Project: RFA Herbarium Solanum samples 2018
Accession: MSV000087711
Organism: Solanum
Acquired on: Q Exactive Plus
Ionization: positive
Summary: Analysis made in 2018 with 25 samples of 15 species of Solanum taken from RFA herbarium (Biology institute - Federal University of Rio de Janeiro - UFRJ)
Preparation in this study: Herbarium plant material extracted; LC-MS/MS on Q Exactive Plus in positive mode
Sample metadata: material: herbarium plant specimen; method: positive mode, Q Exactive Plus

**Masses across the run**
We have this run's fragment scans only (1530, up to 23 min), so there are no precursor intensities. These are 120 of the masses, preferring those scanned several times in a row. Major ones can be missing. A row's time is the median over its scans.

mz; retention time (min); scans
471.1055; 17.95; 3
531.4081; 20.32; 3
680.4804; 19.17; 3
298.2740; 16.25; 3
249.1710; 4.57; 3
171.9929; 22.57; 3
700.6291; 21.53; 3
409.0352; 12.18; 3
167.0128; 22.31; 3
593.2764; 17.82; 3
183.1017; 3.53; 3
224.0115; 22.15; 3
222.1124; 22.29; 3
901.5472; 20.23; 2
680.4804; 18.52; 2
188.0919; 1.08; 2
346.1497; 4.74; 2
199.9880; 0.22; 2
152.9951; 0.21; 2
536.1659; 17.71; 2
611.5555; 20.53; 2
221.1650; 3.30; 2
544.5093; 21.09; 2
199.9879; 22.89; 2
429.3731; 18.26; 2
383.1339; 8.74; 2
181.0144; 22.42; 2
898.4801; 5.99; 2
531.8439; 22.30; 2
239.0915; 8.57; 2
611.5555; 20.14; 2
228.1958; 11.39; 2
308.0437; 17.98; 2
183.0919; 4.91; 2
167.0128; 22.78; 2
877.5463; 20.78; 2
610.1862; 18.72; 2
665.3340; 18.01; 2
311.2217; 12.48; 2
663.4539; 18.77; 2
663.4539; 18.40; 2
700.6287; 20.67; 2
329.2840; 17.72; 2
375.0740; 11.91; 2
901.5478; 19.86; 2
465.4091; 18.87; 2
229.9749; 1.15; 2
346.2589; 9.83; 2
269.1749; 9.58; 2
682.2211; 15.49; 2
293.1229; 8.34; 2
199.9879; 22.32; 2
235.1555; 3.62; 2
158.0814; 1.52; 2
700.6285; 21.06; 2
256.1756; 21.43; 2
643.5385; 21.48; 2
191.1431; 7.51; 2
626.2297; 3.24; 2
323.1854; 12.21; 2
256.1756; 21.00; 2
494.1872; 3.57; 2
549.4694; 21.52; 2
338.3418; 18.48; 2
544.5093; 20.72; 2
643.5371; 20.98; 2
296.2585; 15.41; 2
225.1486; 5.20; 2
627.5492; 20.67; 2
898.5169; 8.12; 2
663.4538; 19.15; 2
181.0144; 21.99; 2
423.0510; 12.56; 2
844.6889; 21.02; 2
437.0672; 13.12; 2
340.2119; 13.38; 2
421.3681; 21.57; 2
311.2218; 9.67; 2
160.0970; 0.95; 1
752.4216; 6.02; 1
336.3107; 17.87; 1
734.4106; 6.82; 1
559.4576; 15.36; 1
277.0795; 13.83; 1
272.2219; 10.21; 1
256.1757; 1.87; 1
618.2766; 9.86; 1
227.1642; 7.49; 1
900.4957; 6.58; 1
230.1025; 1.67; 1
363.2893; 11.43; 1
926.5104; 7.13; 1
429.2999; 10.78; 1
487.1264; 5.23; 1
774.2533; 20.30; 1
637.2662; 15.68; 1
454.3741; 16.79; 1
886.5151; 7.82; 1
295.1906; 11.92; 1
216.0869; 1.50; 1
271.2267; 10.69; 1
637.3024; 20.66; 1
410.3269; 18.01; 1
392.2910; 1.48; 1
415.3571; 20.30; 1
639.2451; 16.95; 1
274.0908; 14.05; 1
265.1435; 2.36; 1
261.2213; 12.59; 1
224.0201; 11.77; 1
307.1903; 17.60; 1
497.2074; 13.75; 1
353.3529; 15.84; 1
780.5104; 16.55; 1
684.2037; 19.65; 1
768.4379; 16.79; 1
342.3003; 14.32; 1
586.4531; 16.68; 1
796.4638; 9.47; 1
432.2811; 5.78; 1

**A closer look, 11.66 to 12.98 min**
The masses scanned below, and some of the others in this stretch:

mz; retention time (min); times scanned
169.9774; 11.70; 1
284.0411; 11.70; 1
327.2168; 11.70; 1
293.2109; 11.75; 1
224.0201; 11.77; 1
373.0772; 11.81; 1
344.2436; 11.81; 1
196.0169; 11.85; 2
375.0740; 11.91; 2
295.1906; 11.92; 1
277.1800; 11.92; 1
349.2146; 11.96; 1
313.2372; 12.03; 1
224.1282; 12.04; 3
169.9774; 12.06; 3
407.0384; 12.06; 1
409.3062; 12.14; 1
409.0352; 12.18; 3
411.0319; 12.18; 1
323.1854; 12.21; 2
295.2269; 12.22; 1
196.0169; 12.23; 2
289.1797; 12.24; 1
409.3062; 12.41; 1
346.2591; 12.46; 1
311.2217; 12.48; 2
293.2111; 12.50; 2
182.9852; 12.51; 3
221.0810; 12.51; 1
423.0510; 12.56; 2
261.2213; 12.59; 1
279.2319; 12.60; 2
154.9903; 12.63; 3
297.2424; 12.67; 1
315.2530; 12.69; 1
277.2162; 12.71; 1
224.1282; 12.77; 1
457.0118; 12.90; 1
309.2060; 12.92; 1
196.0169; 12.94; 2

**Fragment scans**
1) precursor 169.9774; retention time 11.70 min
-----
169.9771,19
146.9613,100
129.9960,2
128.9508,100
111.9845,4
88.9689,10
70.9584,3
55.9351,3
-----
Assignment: Likely inorganic or metal-containing ion. (p = 0.80)

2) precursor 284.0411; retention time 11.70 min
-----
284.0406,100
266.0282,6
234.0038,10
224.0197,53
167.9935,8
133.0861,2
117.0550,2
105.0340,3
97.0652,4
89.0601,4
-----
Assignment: [M+H]+ of C12H13NO3S2, probably COC(=O)C(C)(O)CSc1nc2ccccc2s1. (p = 0.77).
Possible structures for C12H13NO3S2 [M+H]+ (probability):
0.77 COC(=O)C(C)(O)CSc1nc2ccccc2s1
0.23 other
Peak formulas, by exact mass:
284.0406 = precursor
234.0038 = C11H8NOS2+
224.0197 = C10H10NOS2+
167.9935 = C7H6NS2+
105.0340 = C7H5O+
97.0652 = C6H9O+

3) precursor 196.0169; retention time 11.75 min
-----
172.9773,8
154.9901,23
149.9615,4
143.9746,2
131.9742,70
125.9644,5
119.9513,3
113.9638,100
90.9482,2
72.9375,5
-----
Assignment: Likely inorganic or metal-containing ion. (p = 0.80)

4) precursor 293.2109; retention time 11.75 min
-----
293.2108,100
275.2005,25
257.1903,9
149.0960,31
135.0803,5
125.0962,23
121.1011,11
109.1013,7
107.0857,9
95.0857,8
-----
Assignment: Composition C18H29O3+; not identified further. (p = 1.00).
Peak formulas, by exact mass:
293.2108 = precursor
275.2005 = C18H27O2+
257.1903 = C18H25O+
149.0960 = C10H13O+
135.0803 = C9H11O+
125.0962 = C8H13O+
121.1011 = C9H13+
109.1013 = C8H13+
107.0857 = C8H11+
95.0857 = C7H11+

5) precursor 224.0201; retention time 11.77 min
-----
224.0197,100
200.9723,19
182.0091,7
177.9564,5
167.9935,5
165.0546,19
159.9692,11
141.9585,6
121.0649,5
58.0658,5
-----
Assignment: Composition C10H10NOS2+; not identified further.

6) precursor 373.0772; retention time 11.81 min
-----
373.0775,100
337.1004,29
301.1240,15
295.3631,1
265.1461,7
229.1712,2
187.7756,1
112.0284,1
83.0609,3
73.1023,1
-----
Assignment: Precursor loses HCl to 337.1004. Low-mass fragments fit 83.0609 C4H7N2+. Formula: undetermined. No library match.

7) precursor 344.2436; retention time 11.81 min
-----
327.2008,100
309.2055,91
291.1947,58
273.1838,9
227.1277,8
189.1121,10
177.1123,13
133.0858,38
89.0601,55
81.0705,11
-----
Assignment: Ion formula probably C18H34NO5+. Another ion of the same compound would help confirm this. (p = 0.84).
Peak formulas, by exact mass:
309.2055 = C18H29O4+
291.1947 = C18H27O3+
227.1277 = C12H19O4+
189.1121 = C9H17O4+
81.0705 = C6H9+

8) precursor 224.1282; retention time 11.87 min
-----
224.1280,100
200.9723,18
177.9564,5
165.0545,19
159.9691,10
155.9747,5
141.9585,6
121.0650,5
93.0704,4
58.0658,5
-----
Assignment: Ion formula probably C12H18NO3+.

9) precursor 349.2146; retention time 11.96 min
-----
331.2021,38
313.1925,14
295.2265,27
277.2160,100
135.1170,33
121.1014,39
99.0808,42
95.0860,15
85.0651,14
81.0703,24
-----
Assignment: Precursor loses 2 H2O to 313.1925. Low-mass fragments fit 135.1170 C10H15+, 121.1014 C9H13+, 99.0808 C6H11O+, 95.0860 C7H11+, 85.0651 C5H9O+, 81.0703 C6H9+. Formula: undetermined. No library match.

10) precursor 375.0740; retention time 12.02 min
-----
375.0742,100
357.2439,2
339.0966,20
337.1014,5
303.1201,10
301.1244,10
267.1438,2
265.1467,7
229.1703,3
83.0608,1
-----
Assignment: Precursor loses HCl to 339.0966. Low-mass fragments fit 83.0608 C4H7N2+. Formula: undetermined. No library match.

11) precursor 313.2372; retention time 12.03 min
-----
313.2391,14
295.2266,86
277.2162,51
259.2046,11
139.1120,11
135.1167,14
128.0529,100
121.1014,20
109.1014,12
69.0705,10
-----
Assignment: Composition C18H33O4+; not identified further. (p = 1.00).
Peak formulas, by exact mass:
313.2391 = precursor
295.2266 = C18H31O3+
277.2162 = C18H29O2+
139.1120 = C9H15O+
135.1167 = C10H15+
121.1014 = C9H13+
109.1014 = C8H13+
69.0705 = C5H9+

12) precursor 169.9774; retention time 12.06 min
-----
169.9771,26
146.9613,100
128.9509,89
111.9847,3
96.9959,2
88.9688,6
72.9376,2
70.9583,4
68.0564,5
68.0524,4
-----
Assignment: Likely inorganic or metal-containing ion. (p = 0.80)

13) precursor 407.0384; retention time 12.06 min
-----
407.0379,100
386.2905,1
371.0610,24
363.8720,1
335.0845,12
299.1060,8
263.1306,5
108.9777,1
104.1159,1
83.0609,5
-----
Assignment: Precursor loses HCl to 371.0610. Low-mass fragments fit 83.0609 C4H7N2+. Formula: undetermined. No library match.

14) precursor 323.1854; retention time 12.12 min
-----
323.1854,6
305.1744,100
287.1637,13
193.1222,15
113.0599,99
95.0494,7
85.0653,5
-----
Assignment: Composition C18H27O5+; not identified further. (p = 1.00).
Peak formulas, by exact mass:
323.1854 = precursor
305.1744 = C18H25O4+
287.1637 = C18H23O3+
193.1222 = C12H17O2+
113.0599 = C6H9O2+
95.0494 = C6H7O+
85.0653 = C5H9O+

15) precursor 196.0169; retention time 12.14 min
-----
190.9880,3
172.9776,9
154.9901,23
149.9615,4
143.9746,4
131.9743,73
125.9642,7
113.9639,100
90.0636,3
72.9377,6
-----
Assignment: Likely inorganic or metal-containing ion. (p = 0.80)

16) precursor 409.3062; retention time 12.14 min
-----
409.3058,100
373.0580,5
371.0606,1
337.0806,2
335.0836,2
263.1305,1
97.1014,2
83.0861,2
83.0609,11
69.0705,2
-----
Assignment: Low-mass fragments fit 97.1014 C7H13+, 83.0609 C4H7N2+. Formula: undetermined. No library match.

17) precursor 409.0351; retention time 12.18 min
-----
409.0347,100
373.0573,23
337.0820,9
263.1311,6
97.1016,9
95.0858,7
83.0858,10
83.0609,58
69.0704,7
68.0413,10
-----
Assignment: Precursor loses HCl to 373.0573. Low-mass fragments fit 97.1016 C7H13+, 95.0858 C7H11+, 83.0858 C6H11+, 83.0609 C4H7N2+, 69.0704 C5H9+. Formula: undetermined. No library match.

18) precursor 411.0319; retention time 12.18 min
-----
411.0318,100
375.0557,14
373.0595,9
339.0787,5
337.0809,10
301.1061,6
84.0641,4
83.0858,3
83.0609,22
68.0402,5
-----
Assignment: Precursor loses HCl to 375.0557. Low-mass fragments fit 83.0858 C6H11+, 83.0609 C4H7N2+. Formula: undetermined. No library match.

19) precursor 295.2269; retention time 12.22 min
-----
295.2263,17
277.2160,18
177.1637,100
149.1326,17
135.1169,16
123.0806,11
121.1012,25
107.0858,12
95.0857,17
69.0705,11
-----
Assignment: Likely formula C18H30O3 ([M+H]+, ion C18H31O3+). (p = 0.90).
Peak formulas, by exact mass:
295.2263 = precursor
277.2160 = C18H29O2+
177.1637 = C13H21+
149.1326 = C11H17+
135.1169 = C10H15+
123.0806 = C8H11O+
121.1012 = C9H13+
107.0858 = C8H11+
95.0857 = C7H11+
69.0705 = C5H9+

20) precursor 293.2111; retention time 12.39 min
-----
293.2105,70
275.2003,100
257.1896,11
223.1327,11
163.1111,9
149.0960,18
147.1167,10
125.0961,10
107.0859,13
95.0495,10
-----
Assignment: Composition C18H29O3+; not identified further. (p = 0.99).
Peak formulas, by exact mass:
293.2105 = precursor
275.2003 = C18H27O2+
257.1896 = C18H25O+
223.1327 = C13H19O3+
163.1111 = C11H15O+
149.0960 = C10H13O+
147.1167 = C11H15+
125.0961 = C8H13O+
107.0859 = C8H11+
95.0495 = C6H7O+

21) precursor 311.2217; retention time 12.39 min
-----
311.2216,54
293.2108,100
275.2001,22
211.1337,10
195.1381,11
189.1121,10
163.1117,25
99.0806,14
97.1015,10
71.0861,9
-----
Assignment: Composition C18H31O4+; not identified further. (p = 1.00).
Peak formulas, by exact mass:
311.2216 = precursor
293.2108 = C18H29O3+
275.2001 = C18H27O2+
211.1337 = C12H19O3+
195.1381 = C12H19O2+
189.1121 = C9H17O4+
163.1117 = C11H15O+
99.0806 = C6H11O+
97.1015 = C7H13+
71.0861 = C5H11+

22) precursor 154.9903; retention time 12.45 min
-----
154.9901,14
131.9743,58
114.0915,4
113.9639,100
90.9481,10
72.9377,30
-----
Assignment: Likely inorganic or metal-containing ion. (p = 0.80)

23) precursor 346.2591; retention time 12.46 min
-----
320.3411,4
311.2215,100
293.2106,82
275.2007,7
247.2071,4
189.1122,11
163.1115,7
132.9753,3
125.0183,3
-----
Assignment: Ion formula probably C18H36NO5+. Another ion of the same compound would help confirm this. (p = 0.85).
Peak formulas, by exact mass:
311.2215 = C18H31O4+
293.2106 = C18H29O3+
275.2007 = C18H27O2+
189.1122 = C9H17O4+
163.1115 = C11H15O+

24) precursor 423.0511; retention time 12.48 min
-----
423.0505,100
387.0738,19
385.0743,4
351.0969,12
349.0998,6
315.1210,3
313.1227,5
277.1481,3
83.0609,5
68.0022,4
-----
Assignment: Precursor loses HCl to 387.0738. Low-mass fragments fit 83.0609 C4H7N2+. Formula: undetermined. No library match.

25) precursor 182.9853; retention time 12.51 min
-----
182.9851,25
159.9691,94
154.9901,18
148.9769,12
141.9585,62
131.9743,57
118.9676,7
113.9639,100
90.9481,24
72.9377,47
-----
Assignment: Likely inorganic or metal-containing ion. (p = 0.80)

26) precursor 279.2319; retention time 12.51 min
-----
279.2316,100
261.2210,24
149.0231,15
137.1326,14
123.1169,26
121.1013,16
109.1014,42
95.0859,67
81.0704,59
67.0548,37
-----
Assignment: Composition C18H31O2+; not identified further. (p = 1.00). Class: Fatty Acyls.
Peak formulas, by exact mass:
279.2316 = precursor
261.2210 = C18H29O+
137.1326 = C10H17+
123.1169 = C9H15+
121.1013 = C9H13+
109.1014 = C8H13+
95.0859 = C7H11+
81.0704 = C6H9+
67.0548 = C5H7+

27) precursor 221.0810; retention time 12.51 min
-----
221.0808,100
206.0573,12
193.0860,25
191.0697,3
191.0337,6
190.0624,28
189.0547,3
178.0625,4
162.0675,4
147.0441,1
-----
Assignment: Neutral formula C12H14O5 ([M+H-H2O]+); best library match 3,4,5-Trimethoxycinnamic acid, SMILES COc1cc(C=CC(=O)O)cc(OC)c1OC.
Peak formulas, by exact mass:
221.0808 = precursor
206.0573 = C11H10O4+•
193.0860 = C11H13O3+
191.0697 = C11H11O3+
191.0337 = C10H7O4+
190.0624 = C11H10O3+•
189.0547 = C11H9O3+
178.0625 = C10H10O3+•
162.0675 = C10H10O2+•
147.0441 = C9H7O2+ coumaroyl acylium

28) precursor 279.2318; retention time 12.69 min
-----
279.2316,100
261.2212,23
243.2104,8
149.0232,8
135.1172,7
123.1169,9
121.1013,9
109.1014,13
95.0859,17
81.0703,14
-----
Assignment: Composition C18H31O2+; not identified further. (p = 1.00).
Peak formulas, by exact mass:
279.2316 = precursor
261.2212 = C18H29O+
243.2104 = C18H27+
135.1172 = C10H15+
123.1169 = C9H15+
121.1013 = C9H13+
109.1014 = C8H13+
95.0859 = C7H11+
81.0703 = C6H9+

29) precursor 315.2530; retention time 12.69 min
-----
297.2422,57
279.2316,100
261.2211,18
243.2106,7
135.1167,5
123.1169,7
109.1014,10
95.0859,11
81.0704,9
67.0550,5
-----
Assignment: Composition C18H35O4+; not identified further. (p = 1.00).
Peak formulas, by exact mass:
297.2422 = C18H33O3+
279.2316 = C18H31O2+
261.2211 = C18H29O+
243.2106 = C18H27+
135.1167 = C10H15+
123.1169 = C9H15+
109.1014 = C8H13+
95.0859 = C7H11+
81.0704 = C6H9+
67.0550 = C5H7+

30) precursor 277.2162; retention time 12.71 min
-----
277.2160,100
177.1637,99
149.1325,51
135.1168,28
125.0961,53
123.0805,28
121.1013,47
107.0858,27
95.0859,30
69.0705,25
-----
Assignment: Composition C18H29O2+; not identified further. (p = 1.00).
Peak formulas, by exact mass:
277.2160 = precursor
177.1637 = C13H21+
149.1325 = C11H17+
135.1168 = C10H15+
125.0961 = C8H13O+
123.0805 = C8H11O+
121.1013 = C9H13+
107.0858 = C8H11+
95.0859 = C7H11+
69.0705 = C5H9+

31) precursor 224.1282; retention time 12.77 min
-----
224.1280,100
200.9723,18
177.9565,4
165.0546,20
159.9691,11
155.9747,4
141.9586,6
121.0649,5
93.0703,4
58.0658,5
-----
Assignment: Ion formula probably C12H18NO3+.

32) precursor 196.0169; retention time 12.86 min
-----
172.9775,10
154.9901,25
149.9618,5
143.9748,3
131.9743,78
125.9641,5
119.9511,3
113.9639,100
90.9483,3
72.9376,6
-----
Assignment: Likely inorganic or metal-containing ion. (p = 0.80)

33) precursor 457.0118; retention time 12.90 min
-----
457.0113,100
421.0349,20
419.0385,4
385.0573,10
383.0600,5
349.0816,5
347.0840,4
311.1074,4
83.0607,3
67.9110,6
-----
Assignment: Precursor loses HCl to 421.0349. Low-mass fragments fit 83.0607 C4H7N2+. Formula: undetermined. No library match.

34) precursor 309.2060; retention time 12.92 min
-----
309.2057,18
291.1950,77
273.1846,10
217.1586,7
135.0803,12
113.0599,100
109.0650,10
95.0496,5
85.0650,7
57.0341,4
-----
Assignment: Composition C18H29O4+; not identified further. (p = 0.97).
Peak formulas, by exact mass:
309.2057 = precursor
291.1950 = C18H27O3+
273.1846 = C18H25O2+
217.1586 = C15H21O+
135.0803 = C9H11O+
113.0599 = C6H9O2+
109.0650 = C7H9O+
95.0496 = C6H7O+
85.0650 = C5H9O+

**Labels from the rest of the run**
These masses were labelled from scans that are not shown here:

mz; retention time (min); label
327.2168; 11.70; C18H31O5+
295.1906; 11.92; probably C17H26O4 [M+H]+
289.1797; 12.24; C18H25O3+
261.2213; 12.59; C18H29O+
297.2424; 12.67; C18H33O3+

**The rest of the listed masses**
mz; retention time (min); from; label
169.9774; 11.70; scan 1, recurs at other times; probably an inorganic or metal-containing ion (perhaps background, or a peak's tail)
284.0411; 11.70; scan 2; likely COC(=O)C(C)(O)CSc1nc2ccccc2s1, C12H13NO3S2 [M+H]+
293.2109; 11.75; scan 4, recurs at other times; C18H29O3+ (perhaps background, or a peak's tail)
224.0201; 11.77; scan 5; probably C10H10NOS2+
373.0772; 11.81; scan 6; unknown
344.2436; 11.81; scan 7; tentatively C18H34NO5+
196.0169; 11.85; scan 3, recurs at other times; probably an inorganic or metal-containing ion (perhaps background, or a peak's tail)
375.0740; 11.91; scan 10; unknown
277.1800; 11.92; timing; probably [M+H-H2O]+ of the molecule that gives 295.1906 (C17H26O4)
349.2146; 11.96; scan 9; unknown
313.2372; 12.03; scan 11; C18H33O4+
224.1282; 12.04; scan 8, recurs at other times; tentatively C12H18NO3+ (perhaps background, or a peak's tail)
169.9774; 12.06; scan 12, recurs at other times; probably an inorganic or metal-containing ion (perhaps background, or a peak's tail)
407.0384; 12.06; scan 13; unknown
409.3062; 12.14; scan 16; unknown
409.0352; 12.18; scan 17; unknown
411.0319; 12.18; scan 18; unknown
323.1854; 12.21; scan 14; C18H27O5+
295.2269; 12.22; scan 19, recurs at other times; probably C18H30O3 [M+H]+ (perhaps background, or a peak's tail)
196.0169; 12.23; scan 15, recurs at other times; probably an inorganic or metal-containing ion (perhaps background, or a peak's tail)
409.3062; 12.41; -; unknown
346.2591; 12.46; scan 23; tentatively C18H36NO5+
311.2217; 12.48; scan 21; C18H31O4+
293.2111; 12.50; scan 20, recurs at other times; C18H29O3+ (perhaps background, or a peak's tail)
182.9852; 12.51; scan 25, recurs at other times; probably an inorganic or metal-containing ion (perhaps background, or a peak's tail)
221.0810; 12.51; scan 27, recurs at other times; putatively 3,4,5-Trimethoxycinnamic acid, C12H14O5 [M+H-H2O]+ (perhaps background, or a peak's tail)
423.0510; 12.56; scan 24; unknown
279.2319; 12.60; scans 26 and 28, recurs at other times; C18H31O2+ (perhaps background, or a peak's tail)
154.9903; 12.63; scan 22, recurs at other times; probably an inorganic or metal-containing ion (perhaps background, or a peak's tail)
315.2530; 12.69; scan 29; C18H35O4+
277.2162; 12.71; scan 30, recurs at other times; C18H29O2+ (perhaps background, or a peak's tail)
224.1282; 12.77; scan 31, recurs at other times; tentatively C12H18NO3+ (perhaps background, or a peak's tail)
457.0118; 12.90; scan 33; unknown
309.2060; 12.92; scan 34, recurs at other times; C18H29O4+ (perhaps background, or a peak's tail)
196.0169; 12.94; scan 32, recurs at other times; probably an inorganic or metal-containing ion (perhaps background, or a peak's tail)

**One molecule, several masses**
- At 11.92 min, 2 masses probably come from one molecule, C17H26O4: 295.1906 [M+H]+ and 277.1800 [M+H-H2O]+.